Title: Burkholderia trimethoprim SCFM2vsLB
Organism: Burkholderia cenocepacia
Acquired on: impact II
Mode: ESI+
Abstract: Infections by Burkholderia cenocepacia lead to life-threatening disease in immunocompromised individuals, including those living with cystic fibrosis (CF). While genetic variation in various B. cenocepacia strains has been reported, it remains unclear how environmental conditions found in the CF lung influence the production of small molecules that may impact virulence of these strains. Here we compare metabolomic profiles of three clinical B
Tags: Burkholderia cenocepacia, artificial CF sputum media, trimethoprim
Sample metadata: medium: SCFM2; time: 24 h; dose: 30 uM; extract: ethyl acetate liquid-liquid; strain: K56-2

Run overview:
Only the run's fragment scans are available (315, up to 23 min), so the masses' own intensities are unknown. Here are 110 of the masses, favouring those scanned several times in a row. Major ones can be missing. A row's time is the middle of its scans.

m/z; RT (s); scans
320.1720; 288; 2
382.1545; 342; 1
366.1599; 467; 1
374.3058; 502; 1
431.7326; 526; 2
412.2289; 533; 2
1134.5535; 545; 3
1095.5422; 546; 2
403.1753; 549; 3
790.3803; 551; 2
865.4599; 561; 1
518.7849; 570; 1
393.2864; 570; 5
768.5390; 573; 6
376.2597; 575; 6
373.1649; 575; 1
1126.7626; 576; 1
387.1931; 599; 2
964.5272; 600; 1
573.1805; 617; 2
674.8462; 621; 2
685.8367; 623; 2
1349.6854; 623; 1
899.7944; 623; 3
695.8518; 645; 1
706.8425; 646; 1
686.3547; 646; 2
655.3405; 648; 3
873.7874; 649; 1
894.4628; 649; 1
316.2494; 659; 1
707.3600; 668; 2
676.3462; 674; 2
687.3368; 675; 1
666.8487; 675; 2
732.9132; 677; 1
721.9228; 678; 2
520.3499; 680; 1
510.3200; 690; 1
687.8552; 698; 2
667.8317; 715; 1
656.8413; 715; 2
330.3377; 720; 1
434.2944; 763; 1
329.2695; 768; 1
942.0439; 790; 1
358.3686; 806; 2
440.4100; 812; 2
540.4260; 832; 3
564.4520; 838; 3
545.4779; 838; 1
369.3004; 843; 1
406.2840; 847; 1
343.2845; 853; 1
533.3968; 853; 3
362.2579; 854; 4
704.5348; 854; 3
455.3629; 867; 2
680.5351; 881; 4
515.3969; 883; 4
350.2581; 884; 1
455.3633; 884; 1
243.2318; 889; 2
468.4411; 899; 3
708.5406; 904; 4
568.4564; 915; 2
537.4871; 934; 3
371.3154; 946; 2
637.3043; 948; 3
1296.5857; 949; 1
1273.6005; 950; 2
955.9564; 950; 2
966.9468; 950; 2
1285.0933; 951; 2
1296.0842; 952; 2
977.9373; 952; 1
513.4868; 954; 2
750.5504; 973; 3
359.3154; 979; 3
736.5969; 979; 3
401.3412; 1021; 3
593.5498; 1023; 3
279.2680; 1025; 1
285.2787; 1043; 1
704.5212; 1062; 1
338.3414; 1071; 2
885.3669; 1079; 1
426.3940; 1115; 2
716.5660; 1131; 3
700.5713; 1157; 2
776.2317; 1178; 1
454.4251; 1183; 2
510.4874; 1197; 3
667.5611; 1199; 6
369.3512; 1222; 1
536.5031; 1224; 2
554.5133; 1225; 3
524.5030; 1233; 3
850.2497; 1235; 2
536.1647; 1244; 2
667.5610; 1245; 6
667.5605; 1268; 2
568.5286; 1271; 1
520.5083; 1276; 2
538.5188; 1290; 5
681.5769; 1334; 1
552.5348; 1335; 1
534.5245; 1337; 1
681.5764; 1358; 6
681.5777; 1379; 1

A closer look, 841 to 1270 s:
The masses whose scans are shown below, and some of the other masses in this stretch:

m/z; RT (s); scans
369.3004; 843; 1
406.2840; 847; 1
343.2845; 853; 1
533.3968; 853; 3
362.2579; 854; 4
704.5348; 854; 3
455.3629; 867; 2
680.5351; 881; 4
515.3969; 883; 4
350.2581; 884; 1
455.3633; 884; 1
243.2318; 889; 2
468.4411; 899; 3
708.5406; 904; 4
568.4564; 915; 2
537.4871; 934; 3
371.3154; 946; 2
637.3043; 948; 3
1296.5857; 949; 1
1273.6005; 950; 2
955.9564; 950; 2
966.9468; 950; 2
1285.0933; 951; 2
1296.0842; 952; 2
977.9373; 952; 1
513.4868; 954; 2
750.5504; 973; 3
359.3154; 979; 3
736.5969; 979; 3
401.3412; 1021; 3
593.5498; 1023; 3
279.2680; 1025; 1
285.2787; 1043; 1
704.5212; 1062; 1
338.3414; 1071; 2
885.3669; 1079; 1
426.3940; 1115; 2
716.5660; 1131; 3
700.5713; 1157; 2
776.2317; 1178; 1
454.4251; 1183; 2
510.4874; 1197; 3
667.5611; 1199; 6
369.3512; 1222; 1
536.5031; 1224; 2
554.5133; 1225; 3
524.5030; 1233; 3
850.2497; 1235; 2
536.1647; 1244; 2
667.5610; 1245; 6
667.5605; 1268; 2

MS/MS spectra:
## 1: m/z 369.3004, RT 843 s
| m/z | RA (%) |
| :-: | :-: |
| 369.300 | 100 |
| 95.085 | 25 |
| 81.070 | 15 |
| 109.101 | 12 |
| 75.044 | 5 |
Ion formula C22H41O4+; adduct and structure open. (p = 0.99).
Peak assignments:
- 369.300 C22H41O4+ (precursor)
- 109.101 C8H13+
- 95.085 C7H11+
- 81.070 C6H9+
- 75.044 C3H7O2+

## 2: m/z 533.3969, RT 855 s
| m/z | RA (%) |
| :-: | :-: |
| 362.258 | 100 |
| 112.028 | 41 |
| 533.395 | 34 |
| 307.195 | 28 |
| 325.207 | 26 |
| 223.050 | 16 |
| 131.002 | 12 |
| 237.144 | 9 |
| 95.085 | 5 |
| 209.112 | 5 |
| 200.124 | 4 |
Tentative formulas, best first: C28H57N2O5S+, score 0.14. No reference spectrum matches.

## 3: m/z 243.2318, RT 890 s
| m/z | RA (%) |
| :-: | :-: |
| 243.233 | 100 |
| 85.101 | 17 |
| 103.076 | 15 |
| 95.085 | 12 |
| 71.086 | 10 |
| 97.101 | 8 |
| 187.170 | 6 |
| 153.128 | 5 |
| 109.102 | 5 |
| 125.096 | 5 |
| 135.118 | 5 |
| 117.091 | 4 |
Likely formula C15H30O2 ([M+H]+, ion C15H31O2+). (p = 0.98).
Peak assignments:
- 243.233 C15H31O2+ (precursor)
- 187.170 C11H23O2+
- 125.096 C8H13O+
- 117.091 C6H13O2+
- 109.102 C8H13+
- 103.076 C5H11O2+
- 97.101 C7H13+
- 95.085 C7H11+
- 85.101 C6H13+
- 71.086 C5H11+

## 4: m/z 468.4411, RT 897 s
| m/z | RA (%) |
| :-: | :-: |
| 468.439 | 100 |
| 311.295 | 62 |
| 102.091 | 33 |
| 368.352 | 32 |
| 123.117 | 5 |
Likely CCCCCCCCCCCCCCCCCC(=O)OCCN1C(C)(C)CC(O)CC1(C)C or a close isomer (C29H57NO3, [M+H]+). (p = 0.71).
Peak assignments:
- 468.439 C29H58NO3+ (precursor)
- 368.352 C23H46NO2+
- 311.295 C20H39O2+
- 123.117 C9H15+
- 102.091 C5H12NO+

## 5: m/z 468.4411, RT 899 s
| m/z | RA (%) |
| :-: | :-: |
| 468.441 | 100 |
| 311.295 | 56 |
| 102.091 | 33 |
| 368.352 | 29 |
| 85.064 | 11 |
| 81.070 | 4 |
Likely CCCCCCCCCCCCCCCCCC(=O)OCCN1C(C)(C)CC(O)CC1(C)C or a close isomer (C29H57NO3, [M+H]+). (p = 0.71).
Peak assignments:
- 468.441 C29H58NO3+ (precursor)
- 368.352 C23H46NO2+
- 311.295 C20H39O2+
- 102.091 C5H12NO+
- 85.064 C5H9O+
- 81.070 C6H9+

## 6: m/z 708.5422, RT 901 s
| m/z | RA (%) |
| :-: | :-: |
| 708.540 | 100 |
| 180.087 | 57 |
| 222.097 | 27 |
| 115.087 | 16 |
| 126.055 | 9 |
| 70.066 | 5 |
Likely Bacteriohopanetetrol carbapseudopentose ether, CC(CCC(O)C(O)C(O)COC1C(N)C(O)C(O)C1(O)CO)C1CCC2(C)C1CCC1(C)C2CCC2C3(C)CCCC(C)(C)C3CCC21C or a close isomer (C41H73NO8, [M+H]+). (p = 0.82). Likely class: Prenol lipids.
Chance of each structure for C41H73NO8 [M+H]+:
- Bacteriohopanetetrol carbapseudopentose ether, CC(CCC(O)C(O)C(O)COC1C(N)C(O)C(O)C1(O)CO)C1CCC2(C)C1CCC1(C)C2CCC2C3(C)CCCC(C)(C)C3CCC21C, p=0.14
- none of these, p=0.86
Peak assignments:
- 708.540 C41H74NO8+ (precursor)
- 222.097 C8H16NO6+
- 180.087 C6H14NO5+
- 126.055 C6H8NO2+
- 70.066 C4H8N+

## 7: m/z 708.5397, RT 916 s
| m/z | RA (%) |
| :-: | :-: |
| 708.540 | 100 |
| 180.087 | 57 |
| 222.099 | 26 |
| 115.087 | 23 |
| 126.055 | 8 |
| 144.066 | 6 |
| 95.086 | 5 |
Likely Bacteriohopanetetrol carbapseudopentose ether, CC(CCC(O)C(O)C(O)COC1C(N)C(O)C(O)C1(O)CO)C1CCC2(C)C1CCC1(C)C2CCC2C3(C)CCCC(C)(C)C3CCC21C or a close isomer (C41H73NO8, [M+H]+). (p = 0.81). Likely class: Prenol lipids.
Chance of each structure for C41H73NO8 [M+H]+:
- Bacteriohopanetetrol carbapseudopentose ether, CC(CCC(O)C(O)C(O)COC1C(N)C(O)C(O)C1(O)CO)C1CCC2(C)C1CCC1(C)C2CCC2C3(C)CCCC(C)(C)C3CCC21C, p=0.14
- none of these, p=0.86
Peak assignments:
- 708.540 C41H74NO8+ (precursor)
- 222.099 C8H16NO6+
- 180.087 C6H14NO5+
- 144.066 C6H10NO3+
- 126.055 C6H8NO2+
- 95.086 C7H11+

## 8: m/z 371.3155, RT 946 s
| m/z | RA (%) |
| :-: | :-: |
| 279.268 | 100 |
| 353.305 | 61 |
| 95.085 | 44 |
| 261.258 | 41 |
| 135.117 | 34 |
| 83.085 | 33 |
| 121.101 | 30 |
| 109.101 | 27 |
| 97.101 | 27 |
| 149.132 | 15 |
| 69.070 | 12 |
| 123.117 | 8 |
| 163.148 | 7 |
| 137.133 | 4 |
A weak lead: MG 19:1, C22H42O4, [M+H]+. (p = 0.62).
Peak assignments:
- 353.305 C22H41O3+
- 279.268 C19H35O+
- 261.258 C19H33+
- 163.148 C12H19+
- 149.132 C11H17+
- 137.133 C10H17+
- 135.117 C10H15+
- 123.117 C9H15+
- 121.101 C9H13+
- 109.101 C8H13+
- 97.101 C7H13+
- 95.085 C7H11+
- 83.085 C6H11+
- 69.070 C5H9+

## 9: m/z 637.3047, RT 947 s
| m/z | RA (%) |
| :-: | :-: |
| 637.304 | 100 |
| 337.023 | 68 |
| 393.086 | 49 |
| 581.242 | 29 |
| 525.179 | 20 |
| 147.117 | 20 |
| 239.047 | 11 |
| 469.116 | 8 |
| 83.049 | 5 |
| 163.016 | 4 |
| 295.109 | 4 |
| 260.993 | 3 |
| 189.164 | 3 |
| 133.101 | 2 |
Best ion formula, uncertain: C33H51O8P2+. (p = 0.77).
Peak assignments:
- 637.304 C33H51O8P2+ (precursor)
- 581.242 C29H43O8P2+
- 525.179 C25H35O8P2+
- 469.116 C21H27O8P2+
- 393.086 C15H23O8P2+
- 163.016 C5H8O4P+
- 147.117 C11H15+
- 83.049 C5H7O+

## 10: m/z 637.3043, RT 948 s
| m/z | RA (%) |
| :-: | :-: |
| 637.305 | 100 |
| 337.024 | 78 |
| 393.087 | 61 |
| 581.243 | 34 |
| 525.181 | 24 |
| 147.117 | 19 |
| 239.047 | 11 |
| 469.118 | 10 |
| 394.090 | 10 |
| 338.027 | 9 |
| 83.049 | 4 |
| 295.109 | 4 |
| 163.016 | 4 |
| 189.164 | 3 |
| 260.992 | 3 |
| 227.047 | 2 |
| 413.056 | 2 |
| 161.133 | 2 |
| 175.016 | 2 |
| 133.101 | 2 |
Best ion formula, uncertain: C33H51O8P2+. (p = 0.63). Likely class: Organic phosphoric acids and derivatives.
Peak assignments:
- 637.305 C33H51O8P2+ (precursor)
- 581.243 C29H43O8P2+
- 525.181 C25H35O8P2+
- 469.118 C21H27O8P2+
- 393.087 C15H23O8P2+
- 189.164 C14H21+
- 147.117 C11H15+
- 83.049 C5H7O+

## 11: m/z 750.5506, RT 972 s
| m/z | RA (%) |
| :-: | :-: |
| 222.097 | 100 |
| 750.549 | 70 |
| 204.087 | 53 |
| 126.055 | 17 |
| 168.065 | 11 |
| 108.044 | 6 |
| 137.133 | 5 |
Ion formula C43H76NO9+; adduct and structure open. (p = 0.97). Likely class: Prenol lipids. This scan alone may not settle the call.
Peak assignments:
- 750.549 C43H76NO9+ (precursor)
- 222.097 C8H16NO6+
- 204.087 C8H14NO5+
- 168.065 C8H10NO3+
- 137.133 C10H17+
- 126.055 C6H8NO2+
- 108.044 C6H6NO+

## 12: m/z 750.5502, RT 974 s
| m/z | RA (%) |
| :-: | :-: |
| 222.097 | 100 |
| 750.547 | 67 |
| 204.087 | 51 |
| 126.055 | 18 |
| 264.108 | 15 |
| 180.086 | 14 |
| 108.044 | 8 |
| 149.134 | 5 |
Ion formula C43H76NO9+; adduct and structure open. (p = 1.00). Likely class: Prenol lipids.
Peak assignments:
- 750.547 C43H76NO9+ (precursor)
- 264.108 C10H18NO7+
- 222.097 C8H16NO6+
- 204.087 C8H14NO5+
- 180.086 C6H14NO5+
- 149.134 C11H17+
- 126.055 C6H8NO2+
- 108.044 C6H6NO+

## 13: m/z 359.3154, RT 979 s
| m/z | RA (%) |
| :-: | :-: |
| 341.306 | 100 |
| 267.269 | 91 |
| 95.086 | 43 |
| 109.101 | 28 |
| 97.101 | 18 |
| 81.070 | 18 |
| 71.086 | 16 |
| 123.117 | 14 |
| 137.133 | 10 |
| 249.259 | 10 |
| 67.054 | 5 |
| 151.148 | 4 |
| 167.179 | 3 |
Probably MG 18:0, C21H42O4, as [M+H]+. (p = 0.73).
Peak assignments:
- 341.306 C21H41O3+
- 267.269 C18H35O+
- 249.259 C18H33+
- 137.133 C10H17+
- 123.117 C9H15+
- 109.101 C8H13+
- 97.101 C7H13+
- 95.086 C7H11+
- 81.070 C6H9+
- 71.086 C5H11+
- 67.054 C5H7+

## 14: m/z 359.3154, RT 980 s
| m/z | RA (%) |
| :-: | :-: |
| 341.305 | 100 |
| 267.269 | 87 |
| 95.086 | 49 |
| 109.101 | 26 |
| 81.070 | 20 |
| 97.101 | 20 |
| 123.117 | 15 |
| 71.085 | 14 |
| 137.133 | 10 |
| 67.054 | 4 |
Probably MG 18:0, C21H42O4, as [M+H]+. (p = 0.73).
Peak assignments:
- 341.305 C21H41O3+
- 267.269 C18H35O+
- 137.133 C10H17+
- 123.117 C9H15+
- 109.101 C8H13+
- 97.101 C7H13+
- 95.086 C7H11+
- 81.070 C6H9+
- 71.085 C5H11+

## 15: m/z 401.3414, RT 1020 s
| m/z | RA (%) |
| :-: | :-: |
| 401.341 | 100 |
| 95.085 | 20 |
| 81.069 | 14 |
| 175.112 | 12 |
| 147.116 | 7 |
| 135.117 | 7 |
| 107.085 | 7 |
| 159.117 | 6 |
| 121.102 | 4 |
Tentatively 7-Oxocholesterol, CC(C)CCCC(C)C1CCC2C3C(=O)C=C4CC(O)CCC4(C)C3CCC12C (C27H44O2, [M+H]+). (p = 0.60). Likely class: Steroids and steroid derivatives.
Chance of each structure for C27H44O2 [M+H]+:
- 7-Oxocholesterol, CC(C)CCCC(C)C1CCC2C3C(=O)C=C4CC(O)CCC4(C)C3CCC12C, p=0.60
- none of these, p=0.40
Peak assignments:
- 401.341 C27H45O2+ (precursor)
- 175.112 C12H15O+
- 159.117 C12H15+
- 147.116 C11H15+
- 135.117 C10H15+
- 121.102 C9H13+
- 107.085 C8H11+
- 95.085 C7H11+
- 81.069 C6H9+

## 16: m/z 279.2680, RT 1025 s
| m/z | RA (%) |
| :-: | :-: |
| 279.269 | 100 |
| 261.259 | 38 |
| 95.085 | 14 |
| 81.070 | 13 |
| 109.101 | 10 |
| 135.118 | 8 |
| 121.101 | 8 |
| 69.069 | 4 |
Ion formula C19H35O+; adduct and structure open. (p = 1.00).
Peak assignments:
- 279.269 C19H35O+ (precursor)
- 261.259 C19H33+
- 135.118 C10H15+
- 121.101 C9H13+
- 109.101 C8H13+
- 95.085 C7H11+
- 81.070 C6H9+
- 69.069 C5H9+

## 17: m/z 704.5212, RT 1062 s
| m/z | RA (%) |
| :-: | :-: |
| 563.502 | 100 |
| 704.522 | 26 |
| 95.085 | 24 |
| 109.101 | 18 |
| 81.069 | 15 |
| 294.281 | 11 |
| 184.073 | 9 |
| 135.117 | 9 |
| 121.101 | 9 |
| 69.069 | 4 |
Ion formula C38H75NO8P+; adduct and structure open. (p = 1.00). Likely class: Glycerophospholipids.
Peak assignments:
- 704.522 C38H75NO8P+ (precursor)
- 563.502 C36H67O4+
- 294.281 C19H36NO+
- 184.073 C5H15NO4P+
- 135.117 C10H15+
- 121.101 C9H13+
- 109.101 C8H13+
- 95.085 C7H11+
- 81.069 C6H9+
- 69.069 C5H9+

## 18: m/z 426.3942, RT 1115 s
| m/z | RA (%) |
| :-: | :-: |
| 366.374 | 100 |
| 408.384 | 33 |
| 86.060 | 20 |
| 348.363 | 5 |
Likely formula C26H51NO3 ([M+H]+, ion C26H52NO3+). (p = 0.84).
Chance of each structure for C26H51NO3 [M+H]+:
- CCCCCCCCCCCCCCCCCCCCCC(=O)C(CO)NC(C)=O (in silico), p=0.12
- none of these, p=0.88
Peak assignments:
- 408.384 C26H50NO2+
- 366.374 C24H48NO+
- 348.363 C24H46N+
- 86.060 C4H8NO+

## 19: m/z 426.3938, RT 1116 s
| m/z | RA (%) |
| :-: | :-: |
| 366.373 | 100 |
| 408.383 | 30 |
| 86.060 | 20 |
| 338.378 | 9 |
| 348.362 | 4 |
Likely formula C26H51NO3 ([M+H]+, ion C26H52NO3+). (p = 0.85).
Chance of each structure for C26H51NO3 [M+H]+:
- CCCCCCCCCCCCCCCCCCCCCC(=O)C(CO)NC(C)=O (in silico), p=0.12
- none of these, p=0.88
Peak assignments:
- 408.383 C26H50NO2+
- 366.373 C24H48NO+
- 338.378 C23H48N+
- 86.060 C4H8NO+

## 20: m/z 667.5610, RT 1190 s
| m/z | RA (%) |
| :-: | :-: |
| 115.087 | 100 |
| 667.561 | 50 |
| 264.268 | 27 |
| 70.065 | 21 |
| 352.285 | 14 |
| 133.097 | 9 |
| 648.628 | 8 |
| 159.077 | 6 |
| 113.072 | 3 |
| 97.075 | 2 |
Best ion formula, uncertain: C39H75N2O6+. (p = 0.67). Likely class: Carboxylic acids and derivatives.
Peak assignments:
- 667.561 C39H75N2O6+ (precursor)
- 352.285 C21H38NO3+
- 264.268 C18H34N+
- 159.077 C6H11N2O3+
- 133.097 C5H13N2O2+
- 115.087 C5H11N2O+
- 70.065 C4H8N+

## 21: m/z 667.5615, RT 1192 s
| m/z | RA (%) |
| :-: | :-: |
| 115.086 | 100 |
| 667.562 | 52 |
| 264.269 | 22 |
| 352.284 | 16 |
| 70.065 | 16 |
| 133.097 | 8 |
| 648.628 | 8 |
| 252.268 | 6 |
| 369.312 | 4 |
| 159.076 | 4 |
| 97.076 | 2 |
Best ion formula, uncertain: C39H75N2O6+. (p = 0.67). Likely class: Carboxylic acids and derivatives.
Peak assignments:
- 667.562 C39H75N2O6+ (precursor)
- 369.312 C21H41N2O3+
- 352.284 C21H38NO3+
- 264.269 C18H34N+
- 252.268 C17H34N+
- 133.097 C5H13N2O2+
- 115.086 C5H11N2O+
- 70.065 C4H8N+

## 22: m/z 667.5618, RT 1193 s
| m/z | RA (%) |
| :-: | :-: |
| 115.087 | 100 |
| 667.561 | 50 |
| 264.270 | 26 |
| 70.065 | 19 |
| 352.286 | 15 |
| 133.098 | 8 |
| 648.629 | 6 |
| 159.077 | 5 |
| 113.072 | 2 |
Best ion formula, uncertain: C39H75N2O6+. (p = 0.67). Likely class: Carboxylic acids and derivatives.
Peak assignments:
- 667.561 C39H75N2O6+ (precursor)
- 352.286 C21H38NO3+
- 264.270 C18H34N+
- 159.077 C6H11N2O3+
- 133.098 C5H13N2O2+
- 115.087 C5H11N2O+
- 70.065 C4H8N+

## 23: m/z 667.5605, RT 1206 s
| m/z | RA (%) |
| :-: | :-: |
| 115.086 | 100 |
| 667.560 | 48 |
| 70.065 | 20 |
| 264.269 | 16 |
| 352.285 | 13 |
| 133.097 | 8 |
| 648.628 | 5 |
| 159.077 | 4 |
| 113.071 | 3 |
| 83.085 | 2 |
Best ion formula, uncertain: C39H75N2O6+. (p = 0.67). Likely class: Carboxylic acids and derivatives.
Peak assignments:
- 667.560 C39H75N2O6+ (precursor)
- 352.285 C21H38NO3+
- 264.269 C18H34N+
- 159.077 C6H11N2O3+
- 133.097 C5H13N2O2+
- 115.086 C5H11N2O+
- 70.065 C4H8N+

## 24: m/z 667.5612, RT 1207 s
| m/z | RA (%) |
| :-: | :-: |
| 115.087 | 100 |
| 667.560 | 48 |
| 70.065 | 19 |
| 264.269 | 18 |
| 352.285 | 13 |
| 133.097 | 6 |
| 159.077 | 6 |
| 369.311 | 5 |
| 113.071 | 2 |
Best ion formula, uncertain: C39H75N2O6+. (p = 0.67). Likely class: Carboxylic acids and derivatives.
Peak assignments:
- 667.560 C39H75N2O6+ (precursor)
- 369.311 C21H41N2O3+
- 352.285 C21H38NO3+
- 264.269 C18H34N+
- 159.077 C6H11N2O3+
- 133.097 C5H13N2O2+
- 115.087 C5H11N2O+
- 70.065 C4H8N+

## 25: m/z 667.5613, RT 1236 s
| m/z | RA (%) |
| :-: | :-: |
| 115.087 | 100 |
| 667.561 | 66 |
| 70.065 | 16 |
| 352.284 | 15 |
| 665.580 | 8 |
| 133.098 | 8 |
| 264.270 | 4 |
Best ion formula, uncertain: C39H75N2O6+. (p = 0.67). Likely class: Carboxylic acids and derivatives.
Peak assignments:
- 667.561 C39H75N2O6+ (precursor)
- 352.284 C21H38NO3+
- 264.270 C18H34N+
- 133.098 C5H13N2O2+
- 115.087 C5H11N2O+
- 70.065 C4H8N+

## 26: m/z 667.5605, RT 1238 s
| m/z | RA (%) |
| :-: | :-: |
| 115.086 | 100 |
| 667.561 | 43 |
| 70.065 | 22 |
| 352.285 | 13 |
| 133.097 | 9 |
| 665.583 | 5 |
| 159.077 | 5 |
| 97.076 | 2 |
Best ion formula, uncertain: C39H75N2O6+. (p = 0.67). Likely class: Carboxylic acids and derivatives.
Peak assignments:
- 667.561 C39H75N2O6+ (precursor)
- 352.285 C21H38NO3+
- 159.077 C6H11N2O3+
- 133.097 C5H13N2O2+
- 115.086 C5H11N2O+
- 70.065 C4H8N+

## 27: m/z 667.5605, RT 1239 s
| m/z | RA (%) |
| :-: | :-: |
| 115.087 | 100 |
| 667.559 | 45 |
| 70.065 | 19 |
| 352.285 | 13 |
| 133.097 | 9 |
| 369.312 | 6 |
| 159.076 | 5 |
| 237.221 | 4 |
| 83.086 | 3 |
Best ion formula, uncertain: C39H75N2O6+. (p = 0.67). Likely class: Carboxylic acids and derivatives.
Peak assignments:
- 667.559 C39H75N2O6+ (precursor)
- 369.312 C21H41N2O3+
- 352.285 C21H38NO3+
- 159.076 C6H11N2O3+
- 133.097 C5H13N2O2+
- 115.087 C5H11N2O+
- 70.065 C4H8N+

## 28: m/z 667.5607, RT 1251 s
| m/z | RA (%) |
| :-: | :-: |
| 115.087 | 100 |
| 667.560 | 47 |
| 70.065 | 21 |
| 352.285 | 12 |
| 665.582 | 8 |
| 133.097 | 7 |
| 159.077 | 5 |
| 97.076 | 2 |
Best ion formula, uncertain: C39H75N2O6+. (p = 0.67). Likely class: Carboxylic acids and derivatives.
Peak assignments:
- 667.560 C39H75N2O6+ (precursor)
- 352.285 C21H38NO3+
- 159.077 C6H11N2O3+
- 133.097 C5H13N2O2+
- 115.087 C5H11N2O+
- 70.065 C4H8N+

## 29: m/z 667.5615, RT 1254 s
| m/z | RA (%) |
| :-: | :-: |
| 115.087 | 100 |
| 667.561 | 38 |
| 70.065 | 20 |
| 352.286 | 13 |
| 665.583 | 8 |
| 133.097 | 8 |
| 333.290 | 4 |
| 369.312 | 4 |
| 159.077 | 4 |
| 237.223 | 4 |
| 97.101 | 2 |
Likely formula C39H74N2O6 ([M+H]+, ion C39H75N2O6+). (p = 0.85). Likely class: Carboxylic acids and derivatives.
Chance of each structure for C39H74N2O6 [M+H]+:
- CCCCCCC=CCCCCCCCC(O)CC(=O)OC(CCCCCCCCCCCCC)CC(=O)NC(CCCN)C(=O)O (in silico), p=0.11
- none of these, p=0.89
Peak assignments:
- 667.561 C39H75N2O6+ (precursor)
- 369.312 C21H41N2O3+
- 352.286 C21H38NO3+
- 333.290 C21H37N2O+
- 133.097 C5H13N2O2+
- 115.087 C5H11N2O+
- 70.065 C4H8N+

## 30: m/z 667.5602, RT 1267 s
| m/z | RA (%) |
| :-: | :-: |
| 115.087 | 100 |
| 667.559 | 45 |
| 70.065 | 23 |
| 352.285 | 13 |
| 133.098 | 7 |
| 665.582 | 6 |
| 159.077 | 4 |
Best ion formula, uncertain: C39H75N2O6+. (p = 0.67). Likely class: Carboxylic acids and derivatives.
Peak assignments:
- 667.559 C39H75N2O6+ (precursor)
- 352.285 C21H38NO3+
- 159.077 C6H11N2O3+
- 133.098 C5H13N2O2+
- 115.087 C5H11N2O+
- 70.065 C4H8N+

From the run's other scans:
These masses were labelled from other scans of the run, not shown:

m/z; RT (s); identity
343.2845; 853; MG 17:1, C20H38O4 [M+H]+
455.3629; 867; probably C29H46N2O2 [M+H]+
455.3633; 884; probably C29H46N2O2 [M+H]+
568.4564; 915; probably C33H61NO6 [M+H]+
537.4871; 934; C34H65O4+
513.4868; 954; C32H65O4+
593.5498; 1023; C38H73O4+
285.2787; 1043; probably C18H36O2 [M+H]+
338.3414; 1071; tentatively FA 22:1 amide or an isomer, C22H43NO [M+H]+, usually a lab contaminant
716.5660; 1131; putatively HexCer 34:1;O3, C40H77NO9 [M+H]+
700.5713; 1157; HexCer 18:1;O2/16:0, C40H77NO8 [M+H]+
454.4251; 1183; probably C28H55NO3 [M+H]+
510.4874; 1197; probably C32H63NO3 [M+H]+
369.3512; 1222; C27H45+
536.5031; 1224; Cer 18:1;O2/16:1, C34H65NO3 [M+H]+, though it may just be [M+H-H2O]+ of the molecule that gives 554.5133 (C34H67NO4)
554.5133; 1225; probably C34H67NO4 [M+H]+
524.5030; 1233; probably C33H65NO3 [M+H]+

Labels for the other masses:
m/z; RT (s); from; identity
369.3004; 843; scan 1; C22H41O4+
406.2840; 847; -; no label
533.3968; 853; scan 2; no label
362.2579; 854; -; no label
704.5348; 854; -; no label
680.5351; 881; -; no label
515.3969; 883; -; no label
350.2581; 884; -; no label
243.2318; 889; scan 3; probably C15H30O2 [M+H]+
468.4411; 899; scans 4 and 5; likely CCCCCCCCCCCCCCCCCC(=O)OCCN1C(C)(C)CC(O)CC1(C)C or an isomer, C29H57NO3 [M+H]+, usually a lab contaminant
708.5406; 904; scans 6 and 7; likely Bacteriohopanetetrol carbapseudopentose ether or an isomer, C41H73NO8 [M+H]+
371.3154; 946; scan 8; tentatively MG 19:1, C22H42O4 [M+H]+
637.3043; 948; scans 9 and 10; tentatively C33H51O8P2+
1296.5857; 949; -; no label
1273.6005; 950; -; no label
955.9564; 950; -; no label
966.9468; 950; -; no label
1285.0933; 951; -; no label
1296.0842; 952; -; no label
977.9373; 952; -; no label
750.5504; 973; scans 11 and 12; probably C43H76NO9+
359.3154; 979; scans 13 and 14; likely MG 18:0, C21H42O4 [M+H]+
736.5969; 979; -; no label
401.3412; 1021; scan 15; tentatively 7-Oxocholesterol, C27H44O2 [M+H]+
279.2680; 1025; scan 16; C19H35O+
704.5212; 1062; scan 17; C38H75NO8P+
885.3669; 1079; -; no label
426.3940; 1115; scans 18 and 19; probably C26H51NO3 [M+H]+
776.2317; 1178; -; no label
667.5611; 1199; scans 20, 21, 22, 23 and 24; tentatively C39H75N2O6+
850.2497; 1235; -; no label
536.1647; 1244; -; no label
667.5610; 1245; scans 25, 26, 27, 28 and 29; probably C39H74N2O6 [M+H]+
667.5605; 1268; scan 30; tentatively C39H75N2O6+